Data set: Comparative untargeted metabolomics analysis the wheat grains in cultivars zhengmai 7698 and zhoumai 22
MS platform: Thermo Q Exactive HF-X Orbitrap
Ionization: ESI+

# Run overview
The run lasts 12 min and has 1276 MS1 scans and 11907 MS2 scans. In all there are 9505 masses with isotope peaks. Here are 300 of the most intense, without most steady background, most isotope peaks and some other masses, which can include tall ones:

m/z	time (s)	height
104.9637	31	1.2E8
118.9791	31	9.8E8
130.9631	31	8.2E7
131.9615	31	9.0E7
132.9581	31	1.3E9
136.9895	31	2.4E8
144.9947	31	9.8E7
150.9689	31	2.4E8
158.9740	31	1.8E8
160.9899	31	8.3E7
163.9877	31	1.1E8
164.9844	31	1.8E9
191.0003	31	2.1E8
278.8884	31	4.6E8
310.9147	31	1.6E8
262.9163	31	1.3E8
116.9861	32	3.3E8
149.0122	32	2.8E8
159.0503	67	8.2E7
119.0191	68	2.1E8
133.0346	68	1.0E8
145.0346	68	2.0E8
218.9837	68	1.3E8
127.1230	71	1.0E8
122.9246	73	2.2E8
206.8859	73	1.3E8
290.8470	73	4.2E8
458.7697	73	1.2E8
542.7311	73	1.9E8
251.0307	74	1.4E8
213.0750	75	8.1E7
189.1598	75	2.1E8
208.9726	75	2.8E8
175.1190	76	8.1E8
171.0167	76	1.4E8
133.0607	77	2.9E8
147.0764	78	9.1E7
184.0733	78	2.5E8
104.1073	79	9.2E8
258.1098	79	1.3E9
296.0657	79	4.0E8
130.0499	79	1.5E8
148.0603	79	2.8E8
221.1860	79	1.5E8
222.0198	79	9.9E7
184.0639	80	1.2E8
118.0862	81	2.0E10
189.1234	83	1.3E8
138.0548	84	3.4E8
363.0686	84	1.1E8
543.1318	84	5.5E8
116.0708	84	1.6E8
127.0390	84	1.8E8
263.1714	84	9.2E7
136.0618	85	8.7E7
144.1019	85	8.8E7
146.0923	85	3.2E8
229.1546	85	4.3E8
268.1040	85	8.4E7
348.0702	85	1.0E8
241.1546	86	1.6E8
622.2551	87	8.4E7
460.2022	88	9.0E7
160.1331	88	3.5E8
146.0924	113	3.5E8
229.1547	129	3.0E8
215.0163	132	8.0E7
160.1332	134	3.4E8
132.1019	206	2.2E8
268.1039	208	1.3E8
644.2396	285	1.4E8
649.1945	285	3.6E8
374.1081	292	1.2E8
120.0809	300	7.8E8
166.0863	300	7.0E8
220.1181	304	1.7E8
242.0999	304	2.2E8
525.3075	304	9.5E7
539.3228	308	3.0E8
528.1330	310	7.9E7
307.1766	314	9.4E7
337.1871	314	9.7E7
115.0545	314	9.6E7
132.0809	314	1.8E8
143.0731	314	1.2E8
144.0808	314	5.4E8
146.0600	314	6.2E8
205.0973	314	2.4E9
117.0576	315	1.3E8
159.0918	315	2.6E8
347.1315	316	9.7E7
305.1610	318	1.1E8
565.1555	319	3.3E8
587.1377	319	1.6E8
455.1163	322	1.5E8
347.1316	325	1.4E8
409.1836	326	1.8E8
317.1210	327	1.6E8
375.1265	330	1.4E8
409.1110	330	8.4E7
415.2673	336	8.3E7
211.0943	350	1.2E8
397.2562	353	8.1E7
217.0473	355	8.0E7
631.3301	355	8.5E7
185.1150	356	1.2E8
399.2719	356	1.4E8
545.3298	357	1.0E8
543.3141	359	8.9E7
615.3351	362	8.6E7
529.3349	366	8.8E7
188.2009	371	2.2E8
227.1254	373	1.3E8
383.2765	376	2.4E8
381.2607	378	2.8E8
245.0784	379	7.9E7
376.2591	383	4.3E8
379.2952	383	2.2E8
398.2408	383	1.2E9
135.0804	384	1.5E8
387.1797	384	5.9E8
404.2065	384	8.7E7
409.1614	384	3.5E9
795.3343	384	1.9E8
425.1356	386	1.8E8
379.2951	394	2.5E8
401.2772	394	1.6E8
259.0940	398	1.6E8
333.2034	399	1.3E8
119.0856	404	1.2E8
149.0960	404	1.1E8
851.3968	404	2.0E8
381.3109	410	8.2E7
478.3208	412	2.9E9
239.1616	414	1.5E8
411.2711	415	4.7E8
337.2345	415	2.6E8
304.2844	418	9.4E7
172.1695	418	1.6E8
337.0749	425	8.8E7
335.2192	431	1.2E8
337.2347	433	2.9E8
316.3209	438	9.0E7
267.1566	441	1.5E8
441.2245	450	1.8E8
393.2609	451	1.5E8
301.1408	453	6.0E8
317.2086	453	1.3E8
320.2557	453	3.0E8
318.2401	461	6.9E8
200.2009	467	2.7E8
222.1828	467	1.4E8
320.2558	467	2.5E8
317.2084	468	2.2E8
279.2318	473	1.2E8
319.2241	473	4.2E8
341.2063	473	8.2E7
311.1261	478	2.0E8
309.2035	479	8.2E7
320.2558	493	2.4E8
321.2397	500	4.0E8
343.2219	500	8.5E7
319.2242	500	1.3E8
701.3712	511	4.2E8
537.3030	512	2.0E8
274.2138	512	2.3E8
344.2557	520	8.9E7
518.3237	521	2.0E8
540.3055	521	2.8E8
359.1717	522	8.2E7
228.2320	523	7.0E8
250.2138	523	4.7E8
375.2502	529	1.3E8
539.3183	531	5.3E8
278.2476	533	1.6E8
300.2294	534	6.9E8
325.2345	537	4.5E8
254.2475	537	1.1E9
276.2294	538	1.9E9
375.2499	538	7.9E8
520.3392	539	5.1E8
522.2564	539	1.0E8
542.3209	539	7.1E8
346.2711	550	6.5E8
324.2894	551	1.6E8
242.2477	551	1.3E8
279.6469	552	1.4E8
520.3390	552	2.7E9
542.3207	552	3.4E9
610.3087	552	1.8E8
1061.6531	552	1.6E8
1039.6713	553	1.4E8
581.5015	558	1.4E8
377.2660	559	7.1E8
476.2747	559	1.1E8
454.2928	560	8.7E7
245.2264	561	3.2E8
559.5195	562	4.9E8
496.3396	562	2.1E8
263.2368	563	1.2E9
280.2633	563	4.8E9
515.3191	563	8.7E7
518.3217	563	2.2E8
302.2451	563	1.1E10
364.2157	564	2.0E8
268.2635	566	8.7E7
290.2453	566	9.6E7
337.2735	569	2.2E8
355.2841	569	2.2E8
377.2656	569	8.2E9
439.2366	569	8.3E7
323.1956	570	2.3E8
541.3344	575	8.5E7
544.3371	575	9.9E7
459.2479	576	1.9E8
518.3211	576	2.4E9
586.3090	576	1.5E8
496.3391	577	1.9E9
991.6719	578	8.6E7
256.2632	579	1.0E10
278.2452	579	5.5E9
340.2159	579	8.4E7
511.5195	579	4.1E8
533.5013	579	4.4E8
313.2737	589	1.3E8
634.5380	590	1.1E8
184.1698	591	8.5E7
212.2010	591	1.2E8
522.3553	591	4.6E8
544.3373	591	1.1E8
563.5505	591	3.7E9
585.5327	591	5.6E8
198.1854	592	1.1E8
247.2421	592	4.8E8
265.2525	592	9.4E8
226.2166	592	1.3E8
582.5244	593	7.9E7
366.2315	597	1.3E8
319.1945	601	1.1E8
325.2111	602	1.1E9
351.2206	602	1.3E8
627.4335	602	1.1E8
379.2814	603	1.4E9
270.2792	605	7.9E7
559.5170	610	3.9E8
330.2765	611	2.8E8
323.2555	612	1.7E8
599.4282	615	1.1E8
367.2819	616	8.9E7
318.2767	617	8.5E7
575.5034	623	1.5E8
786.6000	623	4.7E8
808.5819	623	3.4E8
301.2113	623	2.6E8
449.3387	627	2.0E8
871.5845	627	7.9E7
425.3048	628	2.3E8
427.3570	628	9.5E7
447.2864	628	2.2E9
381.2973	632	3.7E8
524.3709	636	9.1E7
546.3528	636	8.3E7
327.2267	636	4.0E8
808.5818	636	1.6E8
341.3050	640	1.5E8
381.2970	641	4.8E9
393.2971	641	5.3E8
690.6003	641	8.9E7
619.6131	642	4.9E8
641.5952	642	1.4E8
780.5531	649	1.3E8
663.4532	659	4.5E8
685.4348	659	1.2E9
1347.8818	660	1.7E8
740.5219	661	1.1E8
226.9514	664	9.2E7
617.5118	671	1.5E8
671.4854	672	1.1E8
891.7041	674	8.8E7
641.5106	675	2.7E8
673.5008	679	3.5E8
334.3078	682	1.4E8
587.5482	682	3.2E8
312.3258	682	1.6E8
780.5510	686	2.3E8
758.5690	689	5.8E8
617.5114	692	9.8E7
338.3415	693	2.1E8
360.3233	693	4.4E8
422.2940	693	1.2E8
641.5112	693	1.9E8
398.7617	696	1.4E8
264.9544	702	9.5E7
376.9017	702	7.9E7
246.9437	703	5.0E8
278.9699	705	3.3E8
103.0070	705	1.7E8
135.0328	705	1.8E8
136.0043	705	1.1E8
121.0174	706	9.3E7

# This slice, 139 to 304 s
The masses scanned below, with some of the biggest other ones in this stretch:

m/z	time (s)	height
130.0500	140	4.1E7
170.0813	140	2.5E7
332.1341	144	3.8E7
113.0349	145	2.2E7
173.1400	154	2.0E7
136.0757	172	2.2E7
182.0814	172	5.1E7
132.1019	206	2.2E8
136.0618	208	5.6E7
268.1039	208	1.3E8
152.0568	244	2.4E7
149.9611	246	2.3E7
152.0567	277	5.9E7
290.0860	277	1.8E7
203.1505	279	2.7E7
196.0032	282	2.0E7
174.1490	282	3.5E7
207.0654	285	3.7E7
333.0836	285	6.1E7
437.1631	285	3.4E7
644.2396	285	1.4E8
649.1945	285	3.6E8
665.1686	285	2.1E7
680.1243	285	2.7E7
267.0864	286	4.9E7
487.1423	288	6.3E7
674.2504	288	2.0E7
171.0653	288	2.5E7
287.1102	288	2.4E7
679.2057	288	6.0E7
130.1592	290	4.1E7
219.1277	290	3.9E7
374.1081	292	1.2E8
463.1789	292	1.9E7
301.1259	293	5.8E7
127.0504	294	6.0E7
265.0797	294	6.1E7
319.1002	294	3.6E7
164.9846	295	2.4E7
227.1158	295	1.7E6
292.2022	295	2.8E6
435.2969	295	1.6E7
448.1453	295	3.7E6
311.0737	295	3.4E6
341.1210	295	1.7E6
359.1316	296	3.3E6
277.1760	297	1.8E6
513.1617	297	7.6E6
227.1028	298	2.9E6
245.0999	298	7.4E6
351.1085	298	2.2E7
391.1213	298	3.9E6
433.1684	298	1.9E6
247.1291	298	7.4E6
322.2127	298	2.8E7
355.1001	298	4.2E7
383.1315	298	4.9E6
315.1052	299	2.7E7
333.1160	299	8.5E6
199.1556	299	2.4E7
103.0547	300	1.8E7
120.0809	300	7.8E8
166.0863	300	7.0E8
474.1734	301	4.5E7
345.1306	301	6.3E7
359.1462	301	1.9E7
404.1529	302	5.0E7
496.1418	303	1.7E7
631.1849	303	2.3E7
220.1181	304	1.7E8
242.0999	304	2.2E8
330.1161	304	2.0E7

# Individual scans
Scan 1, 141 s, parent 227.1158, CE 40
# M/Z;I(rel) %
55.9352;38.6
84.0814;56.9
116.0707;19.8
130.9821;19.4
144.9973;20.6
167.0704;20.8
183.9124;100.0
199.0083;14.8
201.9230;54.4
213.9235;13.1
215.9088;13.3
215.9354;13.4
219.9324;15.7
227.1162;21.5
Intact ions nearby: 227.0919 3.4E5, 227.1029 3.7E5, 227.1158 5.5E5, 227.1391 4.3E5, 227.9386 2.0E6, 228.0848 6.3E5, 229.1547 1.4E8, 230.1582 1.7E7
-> The ion is C12H16N2NaO+. This ion alone may not settle the call. Much of the strong signal is not assigned to this ion. The spectrum may be mixed.

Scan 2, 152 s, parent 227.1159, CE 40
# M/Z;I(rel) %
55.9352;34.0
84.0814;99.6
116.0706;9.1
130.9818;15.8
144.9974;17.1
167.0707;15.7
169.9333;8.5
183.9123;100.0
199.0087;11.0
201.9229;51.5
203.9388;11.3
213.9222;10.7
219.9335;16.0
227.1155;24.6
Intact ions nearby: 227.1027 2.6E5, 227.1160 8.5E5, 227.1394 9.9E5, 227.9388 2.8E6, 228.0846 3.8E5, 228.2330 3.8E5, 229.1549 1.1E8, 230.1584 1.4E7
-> The ion is C12H16N2NaO+. This ion alone may not settle the call. Much of the strong signal is not assigned to this ion. The spectrum may be mixed.

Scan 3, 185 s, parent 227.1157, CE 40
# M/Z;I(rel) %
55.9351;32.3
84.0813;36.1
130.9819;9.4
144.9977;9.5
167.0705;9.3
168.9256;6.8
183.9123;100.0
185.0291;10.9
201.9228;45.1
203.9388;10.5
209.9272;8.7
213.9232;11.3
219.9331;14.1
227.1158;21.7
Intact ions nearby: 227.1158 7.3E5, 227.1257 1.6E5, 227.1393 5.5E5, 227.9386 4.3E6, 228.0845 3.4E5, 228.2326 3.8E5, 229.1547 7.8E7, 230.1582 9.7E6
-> The ion is C12H16N2NaO+. This ion alone may not settle the call. Much of the strong signal is not assigned to this ion. The spectrum may be mixed.

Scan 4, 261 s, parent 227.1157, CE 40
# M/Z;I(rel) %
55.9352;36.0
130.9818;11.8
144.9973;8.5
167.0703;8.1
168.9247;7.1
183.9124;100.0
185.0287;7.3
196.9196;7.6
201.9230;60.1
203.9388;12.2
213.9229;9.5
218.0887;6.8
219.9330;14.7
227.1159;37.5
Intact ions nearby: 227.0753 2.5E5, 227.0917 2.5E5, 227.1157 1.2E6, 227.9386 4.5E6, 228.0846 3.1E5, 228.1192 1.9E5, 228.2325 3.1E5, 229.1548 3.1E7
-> The ion is C12H16N2NaO+. This ion alone may not settle the call. Much of the strong signal is not assigned to this ion. The spectrum may be mixed.

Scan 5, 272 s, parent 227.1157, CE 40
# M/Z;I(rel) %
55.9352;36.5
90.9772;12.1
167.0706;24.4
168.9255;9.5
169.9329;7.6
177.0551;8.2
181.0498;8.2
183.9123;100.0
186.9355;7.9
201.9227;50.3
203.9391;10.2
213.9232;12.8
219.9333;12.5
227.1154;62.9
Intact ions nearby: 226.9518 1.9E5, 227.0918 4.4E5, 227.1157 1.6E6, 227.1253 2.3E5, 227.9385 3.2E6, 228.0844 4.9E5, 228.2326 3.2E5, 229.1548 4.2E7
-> The ion is C12H16N2NaO+. This ion alone may not settle the call. Much of the strong signal is not assigned to this ion.

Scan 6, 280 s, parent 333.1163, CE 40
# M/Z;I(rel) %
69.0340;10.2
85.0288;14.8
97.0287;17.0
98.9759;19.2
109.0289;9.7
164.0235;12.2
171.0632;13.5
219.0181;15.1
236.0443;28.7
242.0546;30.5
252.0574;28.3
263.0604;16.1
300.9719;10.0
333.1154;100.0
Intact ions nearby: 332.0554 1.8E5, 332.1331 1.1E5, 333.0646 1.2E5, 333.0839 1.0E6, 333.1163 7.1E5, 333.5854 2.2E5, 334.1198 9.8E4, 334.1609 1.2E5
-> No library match. No confident formula. Neutral losses: C3H9NO2 to 242.0546, C6H10O5 to 171.0632. By mass alone: 109.0289 C6H5O2+, 97.0287 C5H5O2+, 85.0288 C4H5O2+, 69.0340 C4H5O+. The spectrum may be mixed.

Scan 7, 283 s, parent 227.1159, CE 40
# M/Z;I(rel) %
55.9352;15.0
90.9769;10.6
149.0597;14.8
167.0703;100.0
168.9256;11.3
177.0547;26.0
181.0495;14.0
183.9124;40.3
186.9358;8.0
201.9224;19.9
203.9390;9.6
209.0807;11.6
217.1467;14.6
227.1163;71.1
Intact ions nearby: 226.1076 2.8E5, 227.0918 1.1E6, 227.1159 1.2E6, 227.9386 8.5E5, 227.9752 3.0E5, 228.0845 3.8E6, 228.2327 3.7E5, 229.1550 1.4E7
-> Likely inorganic or metal-containing ion. A better scan would help confirm this. The spectrum may be mixed.

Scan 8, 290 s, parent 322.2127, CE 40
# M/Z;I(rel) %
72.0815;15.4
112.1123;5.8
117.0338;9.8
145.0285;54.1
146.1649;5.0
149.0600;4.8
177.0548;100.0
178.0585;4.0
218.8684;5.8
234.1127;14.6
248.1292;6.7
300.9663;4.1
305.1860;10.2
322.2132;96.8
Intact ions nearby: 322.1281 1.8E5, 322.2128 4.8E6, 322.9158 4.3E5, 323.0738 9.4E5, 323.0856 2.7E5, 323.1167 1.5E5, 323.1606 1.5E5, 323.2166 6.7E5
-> Ion C17H28N3O3+, likely [M+H]+ of C17H27N3O3; structure open. Likely class: Phenols.
Peaks:
72.0815 C4H10N+
112.1123 C7H14N+
117.0338 C8H5O+
145.0285 C9H5O2+
146.1649 C7H20N3+
149.0600 C9H9O2+
177.0548 C10H9O3+
234.1127 C13H16NO3+ loss of C4H12N2
248.1292 C14H18NO3+ loss of C3H10N2
305.1860 C17H25N2O3+ loss of NH3
322.2132 precursor

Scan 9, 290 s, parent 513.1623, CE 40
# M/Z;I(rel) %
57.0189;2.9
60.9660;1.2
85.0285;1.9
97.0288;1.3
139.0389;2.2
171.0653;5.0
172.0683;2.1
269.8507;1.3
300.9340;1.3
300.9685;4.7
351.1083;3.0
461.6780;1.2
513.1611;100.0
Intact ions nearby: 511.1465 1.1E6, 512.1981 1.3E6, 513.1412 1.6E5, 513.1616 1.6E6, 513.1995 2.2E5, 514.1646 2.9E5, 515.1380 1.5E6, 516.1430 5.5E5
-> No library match. No confident formula. By mass alone: 97.0288 C5H5O2+, 85.0285 C4H5O2+.

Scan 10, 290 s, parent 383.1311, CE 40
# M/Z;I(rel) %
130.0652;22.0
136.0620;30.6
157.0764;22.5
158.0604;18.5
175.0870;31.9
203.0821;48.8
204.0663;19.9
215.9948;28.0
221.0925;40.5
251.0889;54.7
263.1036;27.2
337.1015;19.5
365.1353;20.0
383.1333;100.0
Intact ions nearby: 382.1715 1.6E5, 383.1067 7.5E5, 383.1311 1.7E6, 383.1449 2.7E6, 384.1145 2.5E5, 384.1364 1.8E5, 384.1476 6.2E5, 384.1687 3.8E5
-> Probably not a sample metabolite as such: calcium adduct ion, CaC16H27N2O4S+. The spectrum may be mixed.

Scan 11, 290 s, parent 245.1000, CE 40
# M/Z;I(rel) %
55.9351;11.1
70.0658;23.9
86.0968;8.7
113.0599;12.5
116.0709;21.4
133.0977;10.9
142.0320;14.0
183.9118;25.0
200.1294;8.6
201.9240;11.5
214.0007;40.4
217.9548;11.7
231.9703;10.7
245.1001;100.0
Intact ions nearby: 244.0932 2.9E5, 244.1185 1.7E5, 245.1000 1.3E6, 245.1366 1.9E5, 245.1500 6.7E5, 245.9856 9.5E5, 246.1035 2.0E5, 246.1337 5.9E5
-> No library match. No confident formula. By mass alone: 133.0977 C5H13N2O2+, 116.0709 C5H10NO2+, 86.0968 C5H12N+, 70.0658 C4H8N+. The spectrum may be mixed.

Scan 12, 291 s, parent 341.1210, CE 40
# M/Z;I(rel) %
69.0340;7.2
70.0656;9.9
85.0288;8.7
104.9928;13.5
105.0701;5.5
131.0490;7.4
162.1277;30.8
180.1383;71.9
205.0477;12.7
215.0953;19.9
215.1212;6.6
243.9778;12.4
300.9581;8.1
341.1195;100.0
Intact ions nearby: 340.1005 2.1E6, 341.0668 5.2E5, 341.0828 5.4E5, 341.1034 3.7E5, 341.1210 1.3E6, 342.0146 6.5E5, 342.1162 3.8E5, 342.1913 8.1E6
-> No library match. No confident formula. By mass alone: 162.1277 C11H16N+, 105.0701 C8H9+, 85.0288 C4H5O2+, 70.0656 C4H8N+, 69.0340 C4H5O+. The spectrum may be mixed.

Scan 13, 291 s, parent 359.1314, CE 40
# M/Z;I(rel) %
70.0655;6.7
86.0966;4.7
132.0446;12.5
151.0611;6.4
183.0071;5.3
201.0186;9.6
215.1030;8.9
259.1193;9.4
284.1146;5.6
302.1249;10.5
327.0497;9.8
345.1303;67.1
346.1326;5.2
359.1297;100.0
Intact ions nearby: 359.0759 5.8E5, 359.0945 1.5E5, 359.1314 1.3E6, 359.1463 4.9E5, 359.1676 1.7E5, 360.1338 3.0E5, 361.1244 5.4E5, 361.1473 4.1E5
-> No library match. No confident formula. By mass alone: 86.0966 C5H12N+, 70.0655 C4H8N+. The spectrum may be mixed.

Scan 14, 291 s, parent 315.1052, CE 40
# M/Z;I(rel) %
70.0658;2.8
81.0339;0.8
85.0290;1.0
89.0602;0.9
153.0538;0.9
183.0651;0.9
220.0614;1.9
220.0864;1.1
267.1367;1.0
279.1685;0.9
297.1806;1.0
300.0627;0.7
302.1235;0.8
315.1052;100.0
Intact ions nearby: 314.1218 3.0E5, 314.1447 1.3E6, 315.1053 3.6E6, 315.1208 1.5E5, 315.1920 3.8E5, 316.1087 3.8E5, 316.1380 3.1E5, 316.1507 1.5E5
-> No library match. No confident formula. Neutral losses: C6H10O5 to 153.0538. By mass alone: 89.0602 C4H9O2+, 85.0290 C4H5O2+, 81.0339 C5H5O+, 70.0658 C4H8N+.

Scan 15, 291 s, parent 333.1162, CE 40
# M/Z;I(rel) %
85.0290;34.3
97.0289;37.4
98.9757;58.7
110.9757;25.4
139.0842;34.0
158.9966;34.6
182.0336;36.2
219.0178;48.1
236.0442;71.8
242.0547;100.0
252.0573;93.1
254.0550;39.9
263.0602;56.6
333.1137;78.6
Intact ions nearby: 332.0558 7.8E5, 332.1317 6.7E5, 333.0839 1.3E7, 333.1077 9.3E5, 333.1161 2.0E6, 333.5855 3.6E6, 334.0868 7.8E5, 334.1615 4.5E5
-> The ion is C12H22NaO9+. A better scan would help confirm this. The spectrum may be mixed.

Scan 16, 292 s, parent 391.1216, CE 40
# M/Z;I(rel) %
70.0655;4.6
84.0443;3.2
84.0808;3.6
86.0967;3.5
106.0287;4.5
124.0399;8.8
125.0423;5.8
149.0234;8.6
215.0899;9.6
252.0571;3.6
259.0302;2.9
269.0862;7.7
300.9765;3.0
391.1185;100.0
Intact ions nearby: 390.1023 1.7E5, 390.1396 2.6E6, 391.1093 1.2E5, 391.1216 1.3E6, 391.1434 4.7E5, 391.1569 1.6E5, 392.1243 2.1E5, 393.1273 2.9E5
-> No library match. No confident formula. Neutral losses: C6H8O6 to 215.0899. By mass alone: 124.0399 C6H6NO2+, 86.0967 C5H12N+, 84.0808 C5H10N+, 84.0443 C4H6NO+, 70.0655 C4H8N+.

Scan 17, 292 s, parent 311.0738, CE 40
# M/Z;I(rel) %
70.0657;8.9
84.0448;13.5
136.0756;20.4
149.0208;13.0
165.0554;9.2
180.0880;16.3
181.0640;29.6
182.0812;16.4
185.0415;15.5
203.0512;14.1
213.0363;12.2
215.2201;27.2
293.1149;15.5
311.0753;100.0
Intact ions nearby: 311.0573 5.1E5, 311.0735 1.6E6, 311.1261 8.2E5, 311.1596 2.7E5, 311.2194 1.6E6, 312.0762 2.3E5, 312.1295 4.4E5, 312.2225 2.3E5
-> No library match. No confident formula. Neutral losses: C6H10O5 to 149.0208. By mass alone: 84.0448 C4H6NO+, 70.0657 C4H8N+. The spectrum may be mixed.

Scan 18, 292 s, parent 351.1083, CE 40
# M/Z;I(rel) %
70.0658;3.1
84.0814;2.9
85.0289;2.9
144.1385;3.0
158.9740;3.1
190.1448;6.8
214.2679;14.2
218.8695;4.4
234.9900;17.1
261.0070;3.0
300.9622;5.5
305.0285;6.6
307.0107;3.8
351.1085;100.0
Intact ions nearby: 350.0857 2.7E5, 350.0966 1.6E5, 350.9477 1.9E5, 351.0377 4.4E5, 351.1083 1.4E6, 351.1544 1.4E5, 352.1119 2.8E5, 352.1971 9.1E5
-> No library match. No confident formula. By mass alone: 85.0289 C4H5O2+, 84.0814 C5H10N+, 70.0658 C4H8N+.

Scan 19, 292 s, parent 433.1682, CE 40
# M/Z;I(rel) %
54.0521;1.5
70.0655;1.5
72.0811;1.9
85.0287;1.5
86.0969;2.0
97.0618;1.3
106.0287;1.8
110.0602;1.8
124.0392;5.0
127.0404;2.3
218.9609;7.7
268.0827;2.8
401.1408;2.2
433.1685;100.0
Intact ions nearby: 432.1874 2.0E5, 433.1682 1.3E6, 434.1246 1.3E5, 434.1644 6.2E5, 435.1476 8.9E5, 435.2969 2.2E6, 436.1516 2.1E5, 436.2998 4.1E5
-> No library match. No confident formula. By mass alone: 110.0602 C6H8NO+, 86.0969 C5H12N+, 85.0287 C4H5O2+, 72.0811 C4H10N+, 70.0655 C4H8N+.

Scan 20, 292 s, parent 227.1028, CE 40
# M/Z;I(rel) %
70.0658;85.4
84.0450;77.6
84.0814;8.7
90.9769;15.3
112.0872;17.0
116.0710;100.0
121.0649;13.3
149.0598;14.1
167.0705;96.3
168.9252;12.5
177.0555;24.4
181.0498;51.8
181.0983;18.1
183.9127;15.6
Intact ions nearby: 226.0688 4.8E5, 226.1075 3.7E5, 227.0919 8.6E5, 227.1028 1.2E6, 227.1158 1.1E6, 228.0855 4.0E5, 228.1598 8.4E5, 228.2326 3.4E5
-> Ion C10H15N2O4+, likely [M+H]+ of C10H14N2O4; structure open. The spectrum may be mixed.
Peaks:
70.0658 C4H8N+
84.0450 C4H6NO+
84.0814 C5H10N+
116.0710 C5H10NO2+
121.0649 C8H9O+
149.0598 C9H9O2+ loss of CH6N2O2
167.0705 C9H11O3+ loss of CH4N2O
181.0498 C9H9O4+ loss of CH6N2
181.0983 C9H13N2O2+ loss of CH2O2

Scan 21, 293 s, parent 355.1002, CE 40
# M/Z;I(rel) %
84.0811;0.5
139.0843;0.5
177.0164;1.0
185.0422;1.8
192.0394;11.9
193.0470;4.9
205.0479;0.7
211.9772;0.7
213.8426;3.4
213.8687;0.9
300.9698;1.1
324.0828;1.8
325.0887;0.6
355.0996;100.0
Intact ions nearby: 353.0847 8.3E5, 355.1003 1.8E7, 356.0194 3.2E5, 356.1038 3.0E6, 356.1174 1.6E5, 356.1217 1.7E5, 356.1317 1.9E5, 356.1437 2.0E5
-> Tentatively Leonuriside A, COc1cc(O)cc(OC)c1OC1OC(CO)C(O)C(O)C1O or a related isomer (C14H20O9, [M+Na]+). Likely class: Organooxygen compounds.
Chance of each structure for C14H20O9 [M+Na]+:
Leonuriside A, COc1cc(O)cc(OC)c1OC1OC(CO)C(O)C(O)C1O (0.32)
Koaburaside, COc1cc(OC2OC(CO)C(O)C(O)C2O)cc(OC)c1O (0.16)
not listed (0.52)
Peaks:
177.0164 C7H6NaO4+
185.0422 C6H10NaO5+
192.0394 C8H9NaO4+•
193.0470 C8H10NaO4+
205.0479 C9H10NaO4+
324.0828 C13H17NaO8+•
355.0996 precursor

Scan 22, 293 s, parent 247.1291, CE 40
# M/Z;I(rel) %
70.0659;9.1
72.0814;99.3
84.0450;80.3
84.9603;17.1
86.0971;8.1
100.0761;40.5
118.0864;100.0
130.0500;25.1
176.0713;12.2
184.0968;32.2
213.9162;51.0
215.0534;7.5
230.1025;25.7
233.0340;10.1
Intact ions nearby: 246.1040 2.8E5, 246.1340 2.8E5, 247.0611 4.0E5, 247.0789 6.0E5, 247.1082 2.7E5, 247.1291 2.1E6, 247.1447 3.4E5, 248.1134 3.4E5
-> [M+H]+ of C10H18N2O5; best candidate, uncertain: gamma-glutamylvaline, CC(C)C(NC(=O)CCC(N)C(=O)O)C(=O)O. Likely class: Carboxylic acids and derivatives. The spectrum may be mixed.
Chance of each structure for C10H18N2O5 [M+H]+:
gamma-glutamylvaline, CC(C)C(NC(=O)CCC(N)C(=O)O)C(=O)O (0.66)
2-amino-5-[[(1S)-1-carboxybutyl]amino]-5-oxopentanoic acid, CCCC(NC(=O)CCC(N)C(=O)O)C(=O)O (0.04)
not listed (0.30)
Peaks:
70.0659 C4H8N+
72.0814 C4H10N+
84.0450 C4H6NO+
86.0971 C5H12N+
100.0761 C5H10NO+
118.0864 C5H12NO2+
130.0500 C5H8NO3+
176.0713 C10H10NO2+
184.0968 C9H14NO3+ loss of CH5NO2
230.1025 C10H16NO5+ loss of NH3

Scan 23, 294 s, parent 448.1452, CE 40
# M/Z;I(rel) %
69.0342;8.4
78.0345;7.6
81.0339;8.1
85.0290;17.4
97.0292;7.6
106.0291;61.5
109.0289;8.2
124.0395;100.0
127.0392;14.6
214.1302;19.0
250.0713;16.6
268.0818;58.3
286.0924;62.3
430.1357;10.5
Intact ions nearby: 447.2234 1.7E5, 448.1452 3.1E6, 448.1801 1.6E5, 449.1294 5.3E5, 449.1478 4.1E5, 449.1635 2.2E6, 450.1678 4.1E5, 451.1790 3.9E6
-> The ion is C18H26NO12+.
Peaks:
69.0342 C4H5O+
78.0345 C5H4N+
81.0339 C5H5O+
85.0290 C4H5O2+
97.0292 C5H5O2+
106.0291 C6H4NO+
109.0289 C6H5O2+
124.0395 C6H6NO2+
127.0392 C6H7O3+
250.0713 C12H12NO5+
268.0818 C12H14NO6+
286.0924 C12H16NO7+
430.1357 C18H24NO11+ loss of H2O

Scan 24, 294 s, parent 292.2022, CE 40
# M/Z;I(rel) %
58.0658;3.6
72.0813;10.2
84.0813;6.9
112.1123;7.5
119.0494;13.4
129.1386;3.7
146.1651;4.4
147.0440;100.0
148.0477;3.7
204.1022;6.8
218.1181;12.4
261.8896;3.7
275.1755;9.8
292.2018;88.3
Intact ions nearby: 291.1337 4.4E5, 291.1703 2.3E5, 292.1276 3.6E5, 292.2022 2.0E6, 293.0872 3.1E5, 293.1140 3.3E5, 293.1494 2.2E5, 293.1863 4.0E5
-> Ion C16H26N3O2+, likely [M+H]+ of C16H25N3O2; structure open.
Chance of each structure for C16H25N3O2 [M+H]+:
NCCCCNCCCNC(=O)C=Cc1ccc(O)cc1 (in silico) (0.19)
p-Coumaroyl spermidine, NCCCNCCCCNC(=O)C=Cc1ccc(O)cc1 (0.13)
not listed (0.68)
Peaks:
72.0813 C4H10N+
84.0813 C5H10N+
112.1123 C7H14N+
119.0494 C8H7O+
146.1651 C7H20N3+
147.0440 C9H7O2+
204.1022 C12H14NO2+ loss of C4H12N2
218.1181 C13H16NO2+ loss of C3H10N2
275.1755 C16H23N2O2+ loss of NH3
292.2018 precursor

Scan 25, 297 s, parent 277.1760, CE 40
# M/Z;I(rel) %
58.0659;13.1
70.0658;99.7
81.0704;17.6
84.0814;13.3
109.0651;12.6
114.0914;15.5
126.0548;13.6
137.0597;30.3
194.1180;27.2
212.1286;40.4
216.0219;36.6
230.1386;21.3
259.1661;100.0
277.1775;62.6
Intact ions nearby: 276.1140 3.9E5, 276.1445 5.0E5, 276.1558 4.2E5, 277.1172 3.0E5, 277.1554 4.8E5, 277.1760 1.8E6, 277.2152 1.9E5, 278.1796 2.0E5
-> Best ion formula, uncertain: C12H25N2O5+.
Peaks:
58.0659 C3H8N+
70.0658 C4H8N+
81.0704 C6H9+
84.0814 C5H10N+
109.0651 C7H9O+
114.0914 C6H12NO+
126.0548 C6H8NO2+
137.0597 C8H9O2+
194.1180 C11H16NO2+
212.1286 C11H18NO3+
230.1386 C11H20NO4+ loss of CH5NO
259.1661 C12H23N2O4+ loss of H2O
277.1775 precursor

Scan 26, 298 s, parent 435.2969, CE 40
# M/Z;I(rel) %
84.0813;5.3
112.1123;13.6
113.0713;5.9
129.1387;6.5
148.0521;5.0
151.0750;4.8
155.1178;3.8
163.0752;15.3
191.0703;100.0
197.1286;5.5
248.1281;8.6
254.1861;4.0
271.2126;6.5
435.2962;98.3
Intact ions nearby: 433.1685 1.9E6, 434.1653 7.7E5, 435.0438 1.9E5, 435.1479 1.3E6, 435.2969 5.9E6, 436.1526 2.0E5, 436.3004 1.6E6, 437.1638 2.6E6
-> Formula C23H38N4O4 ([M+H]+), rings plus double bonds: 7. No structure assigned.
Peaks:
84.0813 C5H10N+
112.1123 C7H14N+
113.0713 C5H9N2O+
129.1387 C7H17N2+
151.0750 C9H11O2+
163.0752 C10H11O2+
191.0703 C11H11O3+
197.1286 C10H17N2O2+
248.1281 C14H18NO3+
254.1861 C13H24N3O2+
271.2126 C13H27N4O2+
435.2962 precursor

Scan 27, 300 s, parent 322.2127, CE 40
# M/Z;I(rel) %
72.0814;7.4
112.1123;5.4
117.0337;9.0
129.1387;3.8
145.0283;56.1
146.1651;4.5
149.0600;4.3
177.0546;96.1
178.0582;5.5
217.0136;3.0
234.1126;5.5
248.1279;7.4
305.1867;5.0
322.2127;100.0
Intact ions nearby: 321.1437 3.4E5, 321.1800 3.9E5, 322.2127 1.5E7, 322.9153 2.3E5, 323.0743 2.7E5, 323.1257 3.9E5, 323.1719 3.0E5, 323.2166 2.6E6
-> Ion C17H28N3O3+, likely [M+H]+ of C17H27N3O3; structure open. Likely class: Phenols.
Peaks:
72.0814 C4H10N+
112.1123 C7H14N+
117.0337 C8H5O+
145.0283 C9H5O2+
146.1651 C7H20N3+
149.0600 C9H9O2+
177.0546 C10H9O3+
234.1126 C13H16NO3+ loss of C4H12N2
248.1279 C14H18NO3+ loss of C3H10N2
305.1867 C17H25N2O3+ loss of NH3
322.2127 precursor

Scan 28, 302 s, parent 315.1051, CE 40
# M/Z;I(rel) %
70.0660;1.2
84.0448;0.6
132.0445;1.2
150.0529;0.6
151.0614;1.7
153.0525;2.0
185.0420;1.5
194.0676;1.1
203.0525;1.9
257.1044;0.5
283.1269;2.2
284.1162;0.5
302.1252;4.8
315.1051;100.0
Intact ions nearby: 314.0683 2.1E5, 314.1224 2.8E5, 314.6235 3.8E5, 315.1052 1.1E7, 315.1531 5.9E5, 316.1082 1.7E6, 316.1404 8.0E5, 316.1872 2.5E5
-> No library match. No confident formula. Neutral losses: C6H10O5 to 153.0525. By mass alone: 84.0448 C4H6NO+, 70.0660 C4H8N+.

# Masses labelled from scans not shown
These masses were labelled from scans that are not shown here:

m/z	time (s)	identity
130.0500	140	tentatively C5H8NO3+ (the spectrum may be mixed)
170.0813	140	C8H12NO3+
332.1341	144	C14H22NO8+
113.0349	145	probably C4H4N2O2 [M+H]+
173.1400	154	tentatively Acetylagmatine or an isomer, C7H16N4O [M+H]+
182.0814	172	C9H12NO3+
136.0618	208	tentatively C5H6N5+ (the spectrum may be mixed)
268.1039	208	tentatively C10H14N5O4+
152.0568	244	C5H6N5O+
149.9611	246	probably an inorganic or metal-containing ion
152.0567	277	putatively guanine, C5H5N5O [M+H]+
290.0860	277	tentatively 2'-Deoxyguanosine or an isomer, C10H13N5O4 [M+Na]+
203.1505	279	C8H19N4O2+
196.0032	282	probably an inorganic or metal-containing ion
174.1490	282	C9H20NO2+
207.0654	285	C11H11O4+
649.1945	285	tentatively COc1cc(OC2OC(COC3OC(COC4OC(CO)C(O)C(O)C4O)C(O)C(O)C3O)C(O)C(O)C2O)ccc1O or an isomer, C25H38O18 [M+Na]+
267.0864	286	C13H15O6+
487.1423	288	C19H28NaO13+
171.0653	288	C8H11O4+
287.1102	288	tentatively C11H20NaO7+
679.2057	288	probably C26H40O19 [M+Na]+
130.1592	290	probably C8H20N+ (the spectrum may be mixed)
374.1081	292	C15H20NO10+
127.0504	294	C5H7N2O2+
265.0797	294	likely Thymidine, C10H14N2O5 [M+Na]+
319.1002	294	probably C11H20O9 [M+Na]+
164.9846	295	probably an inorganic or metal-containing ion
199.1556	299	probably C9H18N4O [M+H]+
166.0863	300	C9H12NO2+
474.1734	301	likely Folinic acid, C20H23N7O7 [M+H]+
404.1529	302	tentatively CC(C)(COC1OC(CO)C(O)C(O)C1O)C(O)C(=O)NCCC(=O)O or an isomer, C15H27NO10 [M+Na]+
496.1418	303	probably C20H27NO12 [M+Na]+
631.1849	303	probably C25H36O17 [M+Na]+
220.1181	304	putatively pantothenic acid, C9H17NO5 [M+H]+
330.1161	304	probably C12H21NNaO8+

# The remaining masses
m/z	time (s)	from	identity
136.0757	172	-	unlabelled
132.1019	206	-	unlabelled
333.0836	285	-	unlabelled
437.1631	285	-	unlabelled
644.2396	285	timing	probably [M+NH4]+ of the molecule that gives 649.1945 (C25H38O18)
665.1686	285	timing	probably [M+K]+ of the molecule that gives 649.1945 (C25H38O18)
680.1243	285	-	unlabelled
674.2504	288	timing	probably [M+NH4]+ of the molecule that gives 679.2057 (C26H40O19)
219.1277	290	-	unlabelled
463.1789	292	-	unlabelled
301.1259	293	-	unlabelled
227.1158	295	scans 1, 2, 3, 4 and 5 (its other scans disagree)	probably C12H16N2NaO+ (the spectrum may be mixed)
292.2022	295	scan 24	probably C16H25N3O2 [M+H]+
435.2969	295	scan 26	probably C23H38N4O4 [M+H]+
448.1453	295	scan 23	C18H26NO12+
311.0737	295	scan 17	unlabelled
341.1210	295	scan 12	unlabelled
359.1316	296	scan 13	unlabelled
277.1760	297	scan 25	tentatively C12H25N2O5+
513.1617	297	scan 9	unlabelled
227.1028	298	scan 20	probably C10H14N2O4 [M+H]+ (the spectrum may be mixed)
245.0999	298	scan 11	unlabelled
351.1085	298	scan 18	unlabelled
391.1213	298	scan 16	unlabelled
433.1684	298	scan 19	unlabelled
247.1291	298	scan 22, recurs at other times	tentatively gamma-glutamylvaline, C10H18N2O5 [M+H]+ (the spectrum may be mixed) (perhaps background, or a peak's tail)
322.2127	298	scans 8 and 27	probably C17H27N3O3 [M+H]+
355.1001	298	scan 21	tentatively Leonuriside A or an isomer, C14H20O9 [M+Na]+
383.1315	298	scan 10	probably a calcium adduct ion
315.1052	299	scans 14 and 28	unlabelled
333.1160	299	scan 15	probably C12H22NaO9+ (the spectrum may be mixed)
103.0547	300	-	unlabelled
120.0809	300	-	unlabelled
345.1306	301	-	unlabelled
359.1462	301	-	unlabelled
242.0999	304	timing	probably [M+Na]+ of the molecule that gives 220.1181 (putatively pantothenic acid)

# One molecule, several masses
- At 285 s, 3 masses probably come from one molecule, tentatively COc1cc(OC2OC(COC3OC(COC4OC(CO)C(O)C(O)C4O)C(O)C(O)C3O)C(O)C(O)C2O)ccc1O or an isomer (C25H38O18): 649.1945 [M+Na]+, 644.2396 [M+NH4]+ and 665.1686 [M+K]+.
- At 288 s, 2 masses probably come from one molecule, C26H40O19: 679.2057 [M+Na]+ and 674.2504 [M+NH4]+.
- At 304 s, 2 masses probably come from one molecule, putatively pantothenic acid (C9H17NO5): 220.1181 [M+H]+ and 242.0999 [M+Na]+.